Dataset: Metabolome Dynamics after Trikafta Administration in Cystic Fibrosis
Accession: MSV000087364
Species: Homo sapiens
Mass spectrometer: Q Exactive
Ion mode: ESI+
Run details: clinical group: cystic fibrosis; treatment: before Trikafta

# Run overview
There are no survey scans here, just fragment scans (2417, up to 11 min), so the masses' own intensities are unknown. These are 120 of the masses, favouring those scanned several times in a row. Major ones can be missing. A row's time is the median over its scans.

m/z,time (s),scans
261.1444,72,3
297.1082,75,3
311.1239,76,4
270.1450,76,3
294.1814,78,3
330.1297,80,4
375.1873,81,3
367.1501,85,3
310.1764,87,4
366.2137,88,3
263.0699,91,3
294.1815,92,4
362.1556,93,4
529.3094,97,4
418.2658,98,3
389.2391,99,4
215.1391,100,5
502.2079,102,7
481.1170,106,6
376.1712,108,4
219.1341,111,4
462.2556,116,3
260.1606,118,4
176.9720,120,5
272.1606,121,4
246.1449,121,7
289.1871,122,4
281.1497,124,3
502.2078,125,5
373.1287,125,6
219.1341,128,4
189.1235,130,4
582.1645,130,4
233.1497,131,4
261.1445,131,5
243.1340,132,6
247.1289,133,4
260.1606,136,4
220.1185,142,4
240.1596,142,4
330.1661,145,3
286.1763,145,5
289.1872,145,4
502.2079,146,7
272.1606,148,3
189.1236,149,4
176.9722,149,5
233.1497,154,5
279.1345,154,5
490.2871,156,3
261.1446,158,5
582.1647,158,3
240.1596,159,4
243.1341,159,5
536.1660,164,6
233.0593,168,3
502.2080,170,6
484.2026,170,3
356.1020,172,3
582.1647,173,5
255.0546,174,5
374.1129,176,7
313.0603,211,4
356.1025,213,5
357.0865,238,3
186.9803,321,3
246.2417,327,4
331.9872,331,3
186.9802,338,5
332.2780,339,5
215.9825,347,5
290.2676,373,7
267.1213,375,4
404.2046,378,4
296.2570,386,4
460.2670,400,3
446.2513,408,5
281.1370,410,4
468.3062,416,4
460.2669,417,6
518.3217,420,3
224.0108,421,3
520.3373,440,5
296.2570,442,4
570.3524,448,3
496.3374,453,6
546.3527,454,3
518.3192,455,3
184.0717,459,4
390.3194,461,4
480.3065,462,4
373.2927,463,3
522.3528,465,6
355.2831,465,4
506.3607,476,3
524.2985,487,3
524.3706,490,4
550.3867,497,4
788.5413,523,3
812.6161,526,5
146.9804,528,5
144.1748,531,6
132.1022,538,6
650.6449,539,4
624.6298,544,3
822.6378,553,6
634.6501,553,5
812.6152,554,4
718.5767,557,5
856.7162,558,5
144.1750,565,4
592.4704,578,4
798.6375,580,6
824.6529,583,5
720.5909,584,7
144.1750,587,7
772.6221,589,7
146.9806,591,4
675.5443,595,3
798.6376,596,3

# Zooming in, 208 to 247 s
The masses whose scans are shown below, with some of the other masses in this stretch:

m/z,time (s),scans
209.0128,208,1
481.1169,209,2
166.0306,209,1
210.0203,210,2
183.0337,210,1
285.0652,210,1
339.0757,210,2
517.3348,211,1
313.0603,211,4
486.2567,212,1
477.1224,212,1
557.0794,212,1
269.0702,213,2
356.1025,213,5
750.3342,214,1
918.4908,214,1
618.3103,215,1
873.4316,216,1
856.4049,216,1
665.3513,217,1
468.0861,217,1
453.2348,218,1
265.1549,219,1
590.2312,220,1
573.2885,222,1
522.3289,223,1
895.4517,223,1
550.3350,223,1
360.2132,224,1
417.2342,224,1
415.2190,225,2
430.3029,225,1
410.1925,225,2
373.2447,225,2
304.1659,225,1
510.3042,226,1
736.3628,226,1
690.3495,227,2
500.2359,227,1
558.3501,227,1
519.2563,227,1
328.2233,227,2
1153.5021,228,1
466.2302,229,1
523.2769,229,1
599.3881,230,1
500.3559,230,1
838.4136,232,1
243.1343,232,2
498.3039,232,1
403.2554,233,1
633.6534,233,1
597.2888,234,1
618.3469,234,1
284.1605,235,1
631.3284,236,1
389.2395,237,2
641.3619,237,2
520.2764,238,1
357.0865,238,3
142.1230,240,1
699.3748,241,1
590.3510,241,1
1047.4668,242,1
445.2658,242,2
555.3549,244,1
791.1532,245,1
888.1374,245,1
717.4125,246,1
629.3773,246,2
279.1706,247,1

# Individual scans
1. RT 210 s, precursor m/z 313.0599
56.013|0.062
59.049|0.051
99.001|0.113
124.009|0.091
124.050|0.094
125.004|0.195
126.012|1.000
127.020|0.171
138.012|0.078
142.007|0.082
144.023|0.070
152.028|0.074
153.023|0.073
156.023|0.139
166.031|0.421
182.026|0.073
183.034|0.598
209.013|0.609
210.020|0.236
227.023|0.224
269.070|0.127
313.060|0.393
Neutral losses: CO2 to 269.070. Low-mass fragments fit 59.049 C3H7O+, 56.013 C2H2NO+. Formula candidates: C11H13N4O5S+, score 0.38.

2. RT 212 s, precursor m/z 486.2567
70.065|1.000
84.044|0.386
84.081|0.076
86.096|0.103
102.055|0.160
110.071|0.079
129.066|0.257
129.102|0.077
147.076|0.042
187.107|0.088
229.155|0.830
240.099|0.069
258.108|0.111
Ion formula C21H36N5O8+; adduct and structure open. (p = 1.00)

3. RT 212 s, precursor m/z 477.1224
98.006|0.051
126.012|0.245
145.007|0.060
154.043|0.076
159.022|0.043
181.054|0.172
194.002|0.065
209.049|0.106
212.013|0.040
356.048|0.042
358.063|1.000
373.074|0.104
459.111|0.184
Neutral losses: H2O to 459.111. Formula candidates: C24H21N4O5S+, score 0.13.

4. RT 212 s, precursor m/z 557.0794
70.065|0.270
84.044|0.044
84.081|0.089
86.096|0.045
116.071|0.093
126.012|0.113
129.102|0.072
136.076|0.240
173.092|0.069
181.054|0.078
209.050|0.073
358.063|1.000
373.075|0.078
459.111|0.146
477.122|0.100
Neutral losses: SO3 to 477.122. Low-mass fragments fit 116.071 C5H10NO2+, 84.081 C5H10N+, 70.065 C4H8N+. Often a marker: 70.065 (proline immonium); isomers are possible.

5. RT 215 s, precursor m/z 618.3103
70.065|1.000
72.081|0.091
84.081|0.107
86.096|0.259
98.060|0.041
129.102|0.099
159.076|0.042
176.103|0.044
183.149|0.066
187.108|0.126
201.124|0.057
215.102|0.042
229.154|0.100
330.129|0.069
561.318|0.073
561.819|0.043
Ion C25H44N7O11+, likely [M+H]+ of C25H43N7O11; structure open. (p = 0.87). Class: Carboxylic acids and derivatives.
Candidates for C25H43N7O11 [M+H]+, with the chance of each: CCC(C)C(NC(=O)C(CC(=O)O)NC(=O)C(NC(=O)C(N)CC(=O)O)C(C)C)C(=O)NC(CCCNC(N)=O)C(=O)O (in silico), p=11%; something else, p=89%

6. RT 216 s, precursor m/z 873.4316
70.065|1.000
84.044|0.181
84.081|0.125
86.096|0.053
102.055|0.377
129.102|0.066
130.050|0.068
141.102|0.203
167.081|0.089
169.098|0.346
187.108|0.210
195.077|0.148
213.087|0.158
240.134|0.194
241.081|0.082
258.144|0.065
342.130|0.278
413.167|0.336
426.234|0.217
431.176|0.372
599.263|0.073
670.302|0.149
Low-mass fragments fit 130.050 C5H8NO3+, 102.055 C4H8NO2+, 84.081 C5H10N+, 84.044 C4H6NO+, 70.065 C4H8N+. Often a marker: 84.044 (glutamate or glutamine fragment), 70.065 (proline immonium); isomers are possible.

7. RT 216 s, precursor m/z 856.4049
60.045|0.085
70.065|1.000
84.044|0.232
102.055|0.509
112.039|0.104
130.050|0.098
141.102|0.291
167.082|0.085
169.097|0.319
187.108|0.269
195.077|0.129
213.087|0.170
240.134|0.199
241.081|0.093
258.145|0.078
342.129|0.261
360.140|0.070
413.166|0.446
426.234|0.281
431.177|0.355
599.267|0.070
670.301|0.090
Fragments: 169.097 C8H13N2O2+, 141.102 C7H13N2O+, 102.055 C4H8NO2+, 70.065 C4H8N+. Ion formula probably C36H58N9O15+. (p = 0.66).
Candidates for C36H57N9O15 [M+H]+, with the chance of each: CC(=O)NC(CO)C(=O)NC(CCC(=O)O)C(=O)NC(C(=O)NC(C)C(=O)N1CCCC1C(=O)NC(C)C(=O)NC(C)C(=O)N1CCCC1C(=O)NC(C)C(=O)O)C(C)O (in silico), p=12%; something else, p=88%

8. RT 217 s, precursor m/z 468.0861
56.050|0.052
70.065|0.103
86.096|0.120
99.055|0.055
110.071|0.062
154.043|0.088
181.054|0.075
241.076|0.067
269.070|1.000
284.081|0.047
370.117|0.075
Low-mass fragments fit 99.055 C4H7N2O+, 86.096 C5H12N+, 70.065 C4H8N+, 56.050 C3H6N+.

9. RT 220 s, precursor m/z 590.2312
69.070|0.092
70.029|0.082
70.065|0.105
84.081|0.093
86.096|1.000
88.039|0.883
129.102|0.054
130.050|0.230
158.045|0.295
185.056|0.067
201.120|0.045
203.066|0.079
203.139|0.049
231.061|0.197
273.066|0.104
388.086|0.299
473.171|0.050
Ion C23H36N5O13+, likely [M+H]+ of C23H35N5O13; structure open. (p = 0.94). Class: Carboxylic acids and derivatives.
Candidates for C23H35N5O13 [M+H]+, with the chance of each: CCC(C)C(NC(=O)C(CC(=O)O)NC(=O)C(CC(=O)O)NC(=O)C(CC(=O)O)NC(C)=O)C(=O)NC(C)C(=O)O (in silico), p=10%; CCC(C)C(NC(=O)C(CC(=O)O)NC(C)=O)C(=O)NC(CC(=O)O)C(=O)NC(CC(=O)O)C(=O)NC(C)C(=O)O (in silico), p=6%; something else, p=84%

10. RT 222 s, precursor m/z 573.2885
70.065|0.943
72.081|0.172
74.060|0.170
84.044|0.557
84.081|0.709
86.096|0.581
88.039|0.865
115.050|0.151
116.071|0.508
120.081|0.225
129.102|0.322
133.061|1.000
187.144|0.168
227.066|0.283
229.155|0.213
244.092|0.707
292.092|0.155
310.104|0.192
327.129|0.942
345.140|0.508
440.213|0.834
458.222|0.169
Low-mass fragments fit 88.039 C3H6NO2+, 86.096 C5H12N+, 84.081 C5H10N+, 84.044 C4H6NO+, 70.065 C4H8N+. Often a marker: 86.096 (leucine or isoleucine immonium), 84.081 (lysine or pipecolate immonium), 84.044 (glutamate or glutamine fragment); isomers are possible.

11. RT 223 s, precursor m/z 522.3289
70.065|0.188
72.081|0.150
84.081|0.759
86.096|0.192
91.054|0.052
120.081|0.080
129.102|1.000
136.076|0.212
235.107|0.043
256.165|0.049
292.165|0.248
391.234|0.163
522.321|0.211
Assigned ions: 292.165 C15H22N3O3+, 136.076 C8H10NO+, 129.102 C6H13N2O+, 84.081 C5H10N+. Ion formula probably C26H44N5O6+. (p = 0.55)

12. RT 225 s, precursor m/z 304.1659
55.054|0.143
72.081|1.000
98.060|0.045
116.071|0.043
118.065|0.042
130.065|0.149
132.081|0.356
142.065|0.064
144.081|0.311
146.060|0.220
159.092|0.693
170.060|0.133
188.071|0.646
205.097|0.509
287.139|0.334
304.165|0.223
Neutral losses: NH3 to 287.139. Tentatively tryptophylvaline, CC(C)C(NC(=O)C(N)Cc1c[nH]c2ccccc12)C(=O)O or a related isomer (C16H21N3O3, [M+H]+). (p = 0.67) Class: Carboxylic acids and derivatives. A better scan would help confirm this.

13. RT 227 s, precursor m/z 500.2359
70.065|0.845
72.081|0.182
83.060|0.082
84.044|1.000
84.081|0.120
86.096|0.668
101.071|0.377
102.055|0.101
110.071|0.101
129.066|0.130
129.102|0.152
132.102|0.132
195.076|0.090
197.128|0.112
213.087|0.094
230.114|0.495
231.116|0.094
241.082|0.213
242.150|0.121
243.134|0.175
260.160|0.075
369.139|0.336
Fragment formulas: 84.044 C4H6NO+, 70.065 C4H8N+. Ion C21H34N5O9+, likely [M+H]+ of C21H33N5O9; structure open. (p = 0.73)

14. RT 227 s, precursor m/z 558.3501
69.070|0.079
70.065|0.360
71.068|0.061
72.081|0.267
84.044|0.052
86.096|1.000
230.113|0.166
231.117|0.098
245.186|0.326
Low-mass fragments fit 86.096 C5H12N+, 84.044 C4H6NO+, 72.081 C4H10N+, 70.065 C4H8N+, 69.070 C5H9+. Often a marker: 86.096 (leucine or isoleucine immonium), 70.065 (proline immonium); isomers are possible.

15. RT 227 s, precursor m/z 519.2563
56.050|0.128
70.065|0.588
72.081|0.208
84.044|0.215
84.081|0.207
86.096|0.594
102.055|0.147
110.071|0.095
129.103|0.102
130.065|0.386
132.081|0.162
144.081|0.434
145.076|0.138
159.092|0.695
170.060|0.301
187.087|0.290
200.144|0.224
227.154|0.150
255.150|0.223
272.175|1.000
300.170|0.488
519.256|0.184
Tentatively CCC(C)C(NC(=O)C(N)Cc1c[nH]c2ccccc12)C(=O)NCC(=O)NCC(=O)NC(CO)C(=O)O or a related isomer (C24H34N6O7, [M+H]+). (p = 0.52). Class: Polypeptides.
Candidates for C24H34N6O7 [M+H]+, with the chance of each: CCC(C)C(NC(=O)C(N)Cc1c[nH]c2ccccc12)C(=O)NCC(=O)NCC(=O)NC(CO)C(=O)O, p=34%; CC(C)CC(NC(=O)C(N)Cc1c[nH]c2ccccc12)C(=O)NCC(=O)NCC(=O)NC(CO)C(=O)O (in silico), p=3%; something else, p=63%

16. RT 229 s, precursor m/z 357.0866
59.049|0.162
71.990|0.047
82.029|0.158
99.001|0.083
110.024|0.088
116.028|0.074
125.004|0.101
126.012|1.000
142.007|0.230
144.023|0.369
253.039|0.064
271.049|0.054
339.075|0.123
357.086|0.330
Neutral losses: H2O to 339.075. Low-mass fragments fit 110.024 C5H4NO2+, 82.029 C4H4NO+, 59.049 C3H7O+. Formula candidates: C13H17N4O6S+, score 0.37.

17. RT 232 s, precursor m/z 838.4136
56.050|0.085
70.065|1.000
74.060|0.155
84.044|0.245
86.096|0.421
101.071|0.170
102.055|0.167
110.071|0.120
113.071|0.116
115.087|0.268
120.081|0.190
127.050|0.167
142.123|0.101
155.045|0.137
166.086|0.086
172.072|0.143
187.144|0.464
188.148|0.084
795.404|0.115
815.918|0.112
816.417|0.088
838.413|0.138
Neutral losses: HNCO to 795.404. Low-mass fragments fit 120.081 C8H10N+, 115.087 C5H11N2O+, 86.096 C5H12N+, 84.044 C4H6NO+, 70.065 C4H8N+. Often a marker: 120.081 (phenylalanine immonium), 86.096 (leucine or isoleucine immonium), 84.044 (glutamate or glutamine fragment); isomers are possible.

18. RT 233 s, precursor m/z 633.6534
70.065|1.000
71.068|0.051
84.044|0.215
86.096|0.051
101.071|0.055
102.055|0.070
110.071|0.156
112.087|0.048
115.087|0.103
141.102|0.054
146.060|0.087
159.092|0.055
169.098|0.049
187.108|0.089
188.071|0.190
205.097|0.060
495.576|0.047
Low-mass fragments fit 115.087 C5H11N2O+, 102.055 C4H8NO2+, 101.071 C4H9N2O+, 84.044 C4H6NO+, 70.065 C4H8N+. Often a marker: 84.044 (glutamate or glutamine fragment), 70.065 (proline immonium); isomers are possible.

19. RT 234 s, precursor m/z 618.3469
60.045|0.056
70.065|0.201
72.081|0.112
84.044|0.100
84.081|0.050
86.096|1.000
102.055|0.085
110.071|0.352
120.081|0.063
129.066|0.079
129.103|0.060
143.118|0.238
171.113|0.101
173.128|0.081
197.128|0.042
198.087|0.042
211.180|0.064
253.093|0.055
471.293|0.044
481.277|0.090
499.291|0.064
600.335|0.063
Ion C26H48N7O10+, likely [M+H]+ of C26H47N7O10; structure open. (p = 0.86)

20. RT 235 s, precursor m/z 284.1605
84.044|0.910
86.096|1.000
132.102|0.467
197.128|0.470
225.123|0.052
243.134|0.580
Low-mass fragments fit 86.096 C5H12N+, 84.044 C4H6NO+. Often a marker: 86.096 (leucine or isoleucine immonium), 84.044 (glutamate or glutamine fragment); isomers are possible. Formula candidates: C13H22N3O4+, score 0.72. If right, neutral C13H21N3O4, [M+H]+.

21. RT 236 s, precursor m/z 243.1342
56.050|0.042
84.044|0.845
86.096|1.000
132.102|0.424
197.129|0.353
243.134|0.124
Assigned ions: 132.102 C6H14NO2+, 86.096 C5H12N+, 84.044 C4H6NO+. Ion formula C11H19N2O4+; adduct and structure open. (p = 1.00) Class: Carboxylic acids and derivatives.

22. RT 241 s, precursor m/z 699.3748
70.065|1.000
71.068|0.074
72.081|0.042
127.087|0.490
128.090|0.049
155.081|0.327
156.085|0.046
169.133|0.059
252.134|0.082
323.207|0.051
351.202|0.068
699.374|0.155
Ion C31H52N7O11+, likely [M+H]+ of C31H51N7O11; structure open. (p = 0.83) Class: Polypeptides. What was isolated is the M+1 isotope of that ion.

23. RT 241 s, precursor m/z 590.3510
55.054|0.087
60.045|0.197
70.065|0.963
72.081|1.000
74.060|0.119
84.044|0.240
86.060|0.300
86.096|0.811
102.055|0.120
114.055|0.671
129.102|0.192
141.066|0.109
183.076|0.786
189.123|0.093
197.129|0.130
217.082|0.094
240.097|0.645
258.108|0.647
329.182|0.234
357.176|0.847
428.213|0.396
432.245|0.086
Low-mass fragments fit 114.055 C5H8NO2+, 86.096 C5H12N+, 86.060 C4H8NO+, 72.081 C4H10N+, 70.065 C4H8N+. Often a marker: 86.096 (leucine or isoleucine immonium), 70.065 (proline immonium); isomers are possible.

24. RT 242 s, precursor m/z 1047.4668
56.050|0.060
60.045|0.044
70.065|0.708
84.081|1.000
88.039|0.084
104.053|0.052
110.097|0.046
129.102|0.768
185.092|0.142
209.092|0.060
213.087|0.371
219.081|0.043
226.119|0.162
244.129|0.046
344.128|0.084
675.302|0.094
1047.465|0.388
Low-mass fragments fit 88.039 C3H6NO2+, 84.081 C5H10N+, 70.065 C4H8N+, 56.050 C3H6N+. Often a marker: 84.081 (lysine or pipecolate immonium), 70.065 (proline immonium); isomers are possible.

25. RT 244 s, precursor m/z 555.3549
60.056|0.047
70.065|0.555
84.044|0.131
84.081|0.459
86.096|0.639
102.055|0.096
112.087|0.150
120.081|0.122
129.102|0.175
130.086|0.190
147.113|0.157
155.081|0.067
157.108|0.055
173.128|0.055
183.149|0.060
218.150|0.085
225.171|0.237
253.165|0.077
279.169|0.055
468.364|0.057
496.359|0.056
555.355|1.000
Ion formula probably C26H47N6O7+. The call may need more than this one scan. (p = 0.63)

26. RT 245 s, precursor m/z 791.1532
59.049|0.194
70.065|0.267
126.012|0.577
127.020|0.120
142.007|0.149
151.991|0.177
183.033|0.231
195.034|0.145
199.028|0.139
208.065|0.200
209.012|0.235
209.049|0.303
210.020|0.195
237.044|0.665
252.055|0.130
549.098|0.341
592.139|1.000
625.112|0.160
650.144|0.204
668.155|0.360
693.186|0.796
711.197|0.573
Low-mass fragments fit 70.065 C4H8N+, 59.049 C3H7O+. Often a marker: 70.065 (proline immonium); isomers are possible.

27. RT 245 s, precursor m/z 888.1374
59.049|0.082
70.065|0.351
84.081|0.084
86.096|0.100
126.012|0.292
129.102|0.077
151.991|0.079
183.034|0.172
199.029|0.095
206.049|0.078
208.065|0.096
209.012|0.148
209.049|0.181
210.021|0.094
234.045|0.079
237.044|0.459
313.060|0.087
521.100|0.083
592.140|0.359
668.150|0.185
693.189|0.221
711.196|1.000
Low-mass fragments fit 86.096 C5H12N+, 84.081 C5H10N+, 70.065 C4H8N+, 59.049 C3H7O+. Often a marker: 70.065 (proline immonium); isomers are possible.

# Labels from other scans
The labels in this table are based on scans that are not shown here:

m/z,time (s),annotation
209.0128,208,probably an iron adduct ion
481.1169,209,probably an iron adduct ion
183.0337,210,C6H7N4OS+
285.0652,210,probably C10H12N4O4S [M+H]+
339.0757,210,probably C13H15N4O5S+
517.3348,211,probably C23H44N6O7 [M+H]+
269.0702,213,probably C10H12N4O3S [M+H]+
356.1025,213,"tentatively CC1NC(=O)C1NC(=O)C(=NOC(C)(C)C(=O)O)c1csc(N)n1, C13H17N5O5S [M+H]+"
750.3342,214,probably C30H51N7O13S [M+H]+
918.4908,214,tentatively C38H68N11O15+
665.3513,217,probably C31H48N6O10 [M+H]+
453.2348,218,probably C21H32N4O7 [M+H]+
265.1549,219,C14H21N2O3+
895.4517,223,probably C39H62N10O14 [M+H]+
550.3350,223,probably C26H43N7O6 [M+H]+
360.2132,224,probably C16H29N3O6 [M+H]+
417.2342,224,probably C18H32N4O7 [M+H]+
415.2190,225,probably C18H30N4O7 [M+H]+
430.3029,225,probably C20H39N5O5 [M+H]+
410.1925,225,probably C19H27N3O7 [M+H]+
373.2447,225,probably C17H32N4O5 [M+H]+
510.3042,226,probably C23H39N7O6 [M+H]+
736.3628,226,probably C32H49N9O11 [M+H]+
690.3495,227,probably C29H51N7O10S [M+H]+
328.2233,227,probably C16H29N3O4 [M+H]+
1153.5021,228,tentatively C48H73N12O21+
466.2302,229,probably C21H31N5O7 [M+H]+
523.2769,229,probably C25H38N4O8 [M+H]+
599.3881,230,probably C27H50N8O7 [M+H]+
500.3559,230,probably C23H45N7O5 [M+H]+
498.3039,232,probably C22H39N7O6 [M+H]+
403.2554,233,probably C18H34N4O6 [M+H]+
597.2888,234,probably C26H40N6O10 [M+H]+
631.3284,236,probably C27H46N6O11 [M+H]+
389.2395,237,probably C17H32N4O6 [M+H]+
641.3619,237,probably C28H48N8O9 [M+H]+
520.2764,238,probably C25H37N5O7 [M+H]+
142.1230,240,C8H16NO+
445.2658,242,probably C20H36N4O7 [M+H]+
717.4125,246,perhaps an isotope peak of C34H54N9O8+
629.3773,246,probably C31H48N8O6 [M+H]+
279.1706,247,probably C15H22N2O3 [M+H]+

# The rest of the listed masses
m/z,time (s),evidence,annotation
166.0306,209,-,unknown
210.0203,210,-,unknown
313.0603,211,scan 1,unknown
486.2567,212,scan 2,C21H36N5O8+
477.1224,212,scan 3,unknown
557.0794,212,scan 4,unknown
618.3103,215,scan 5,probably C25H43N7O11 [M+H]+
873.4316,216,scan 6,unknown
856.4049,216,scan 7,tentatively C36H58N9O15+
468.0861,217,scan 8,unknown
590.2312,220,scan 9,probably C23H35N5O13 [M+H]+
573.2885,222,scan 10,unknown
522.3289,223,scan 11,tentatively C26H44N5O6+
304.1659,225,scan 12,"tentatively tryptophylvaline or an isomer, C16H21N3O3 [M+H]+"
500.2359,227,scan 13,probably C21H33N5O9 [M+H]+
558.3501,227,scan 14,unknown
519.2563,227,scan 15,"tentatively CCC(C)C(NC(=O)C(N)Cc1c[nH]c2ccccc12)C(=O)NCC(=O)NCC(=O)NC(CO)C(=O)O or an isomer, C24H34N6O7 [M+H]+"
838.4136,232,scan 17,unknown
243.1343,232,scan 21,C11H19N2O4+
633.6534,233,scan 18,unknown
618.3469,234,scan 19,probably C26H47N7O10 [M+H]+
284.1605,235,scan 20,unknown
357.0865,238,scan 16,unknown
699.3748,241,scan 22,perhaps an isotope peak of C31H52N7O11+
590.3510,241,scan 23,unknown
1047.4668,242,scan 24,unknown
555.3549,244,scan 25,tentatively C26H47N6O7+
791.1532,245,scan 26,unknown
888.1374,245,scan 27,unknown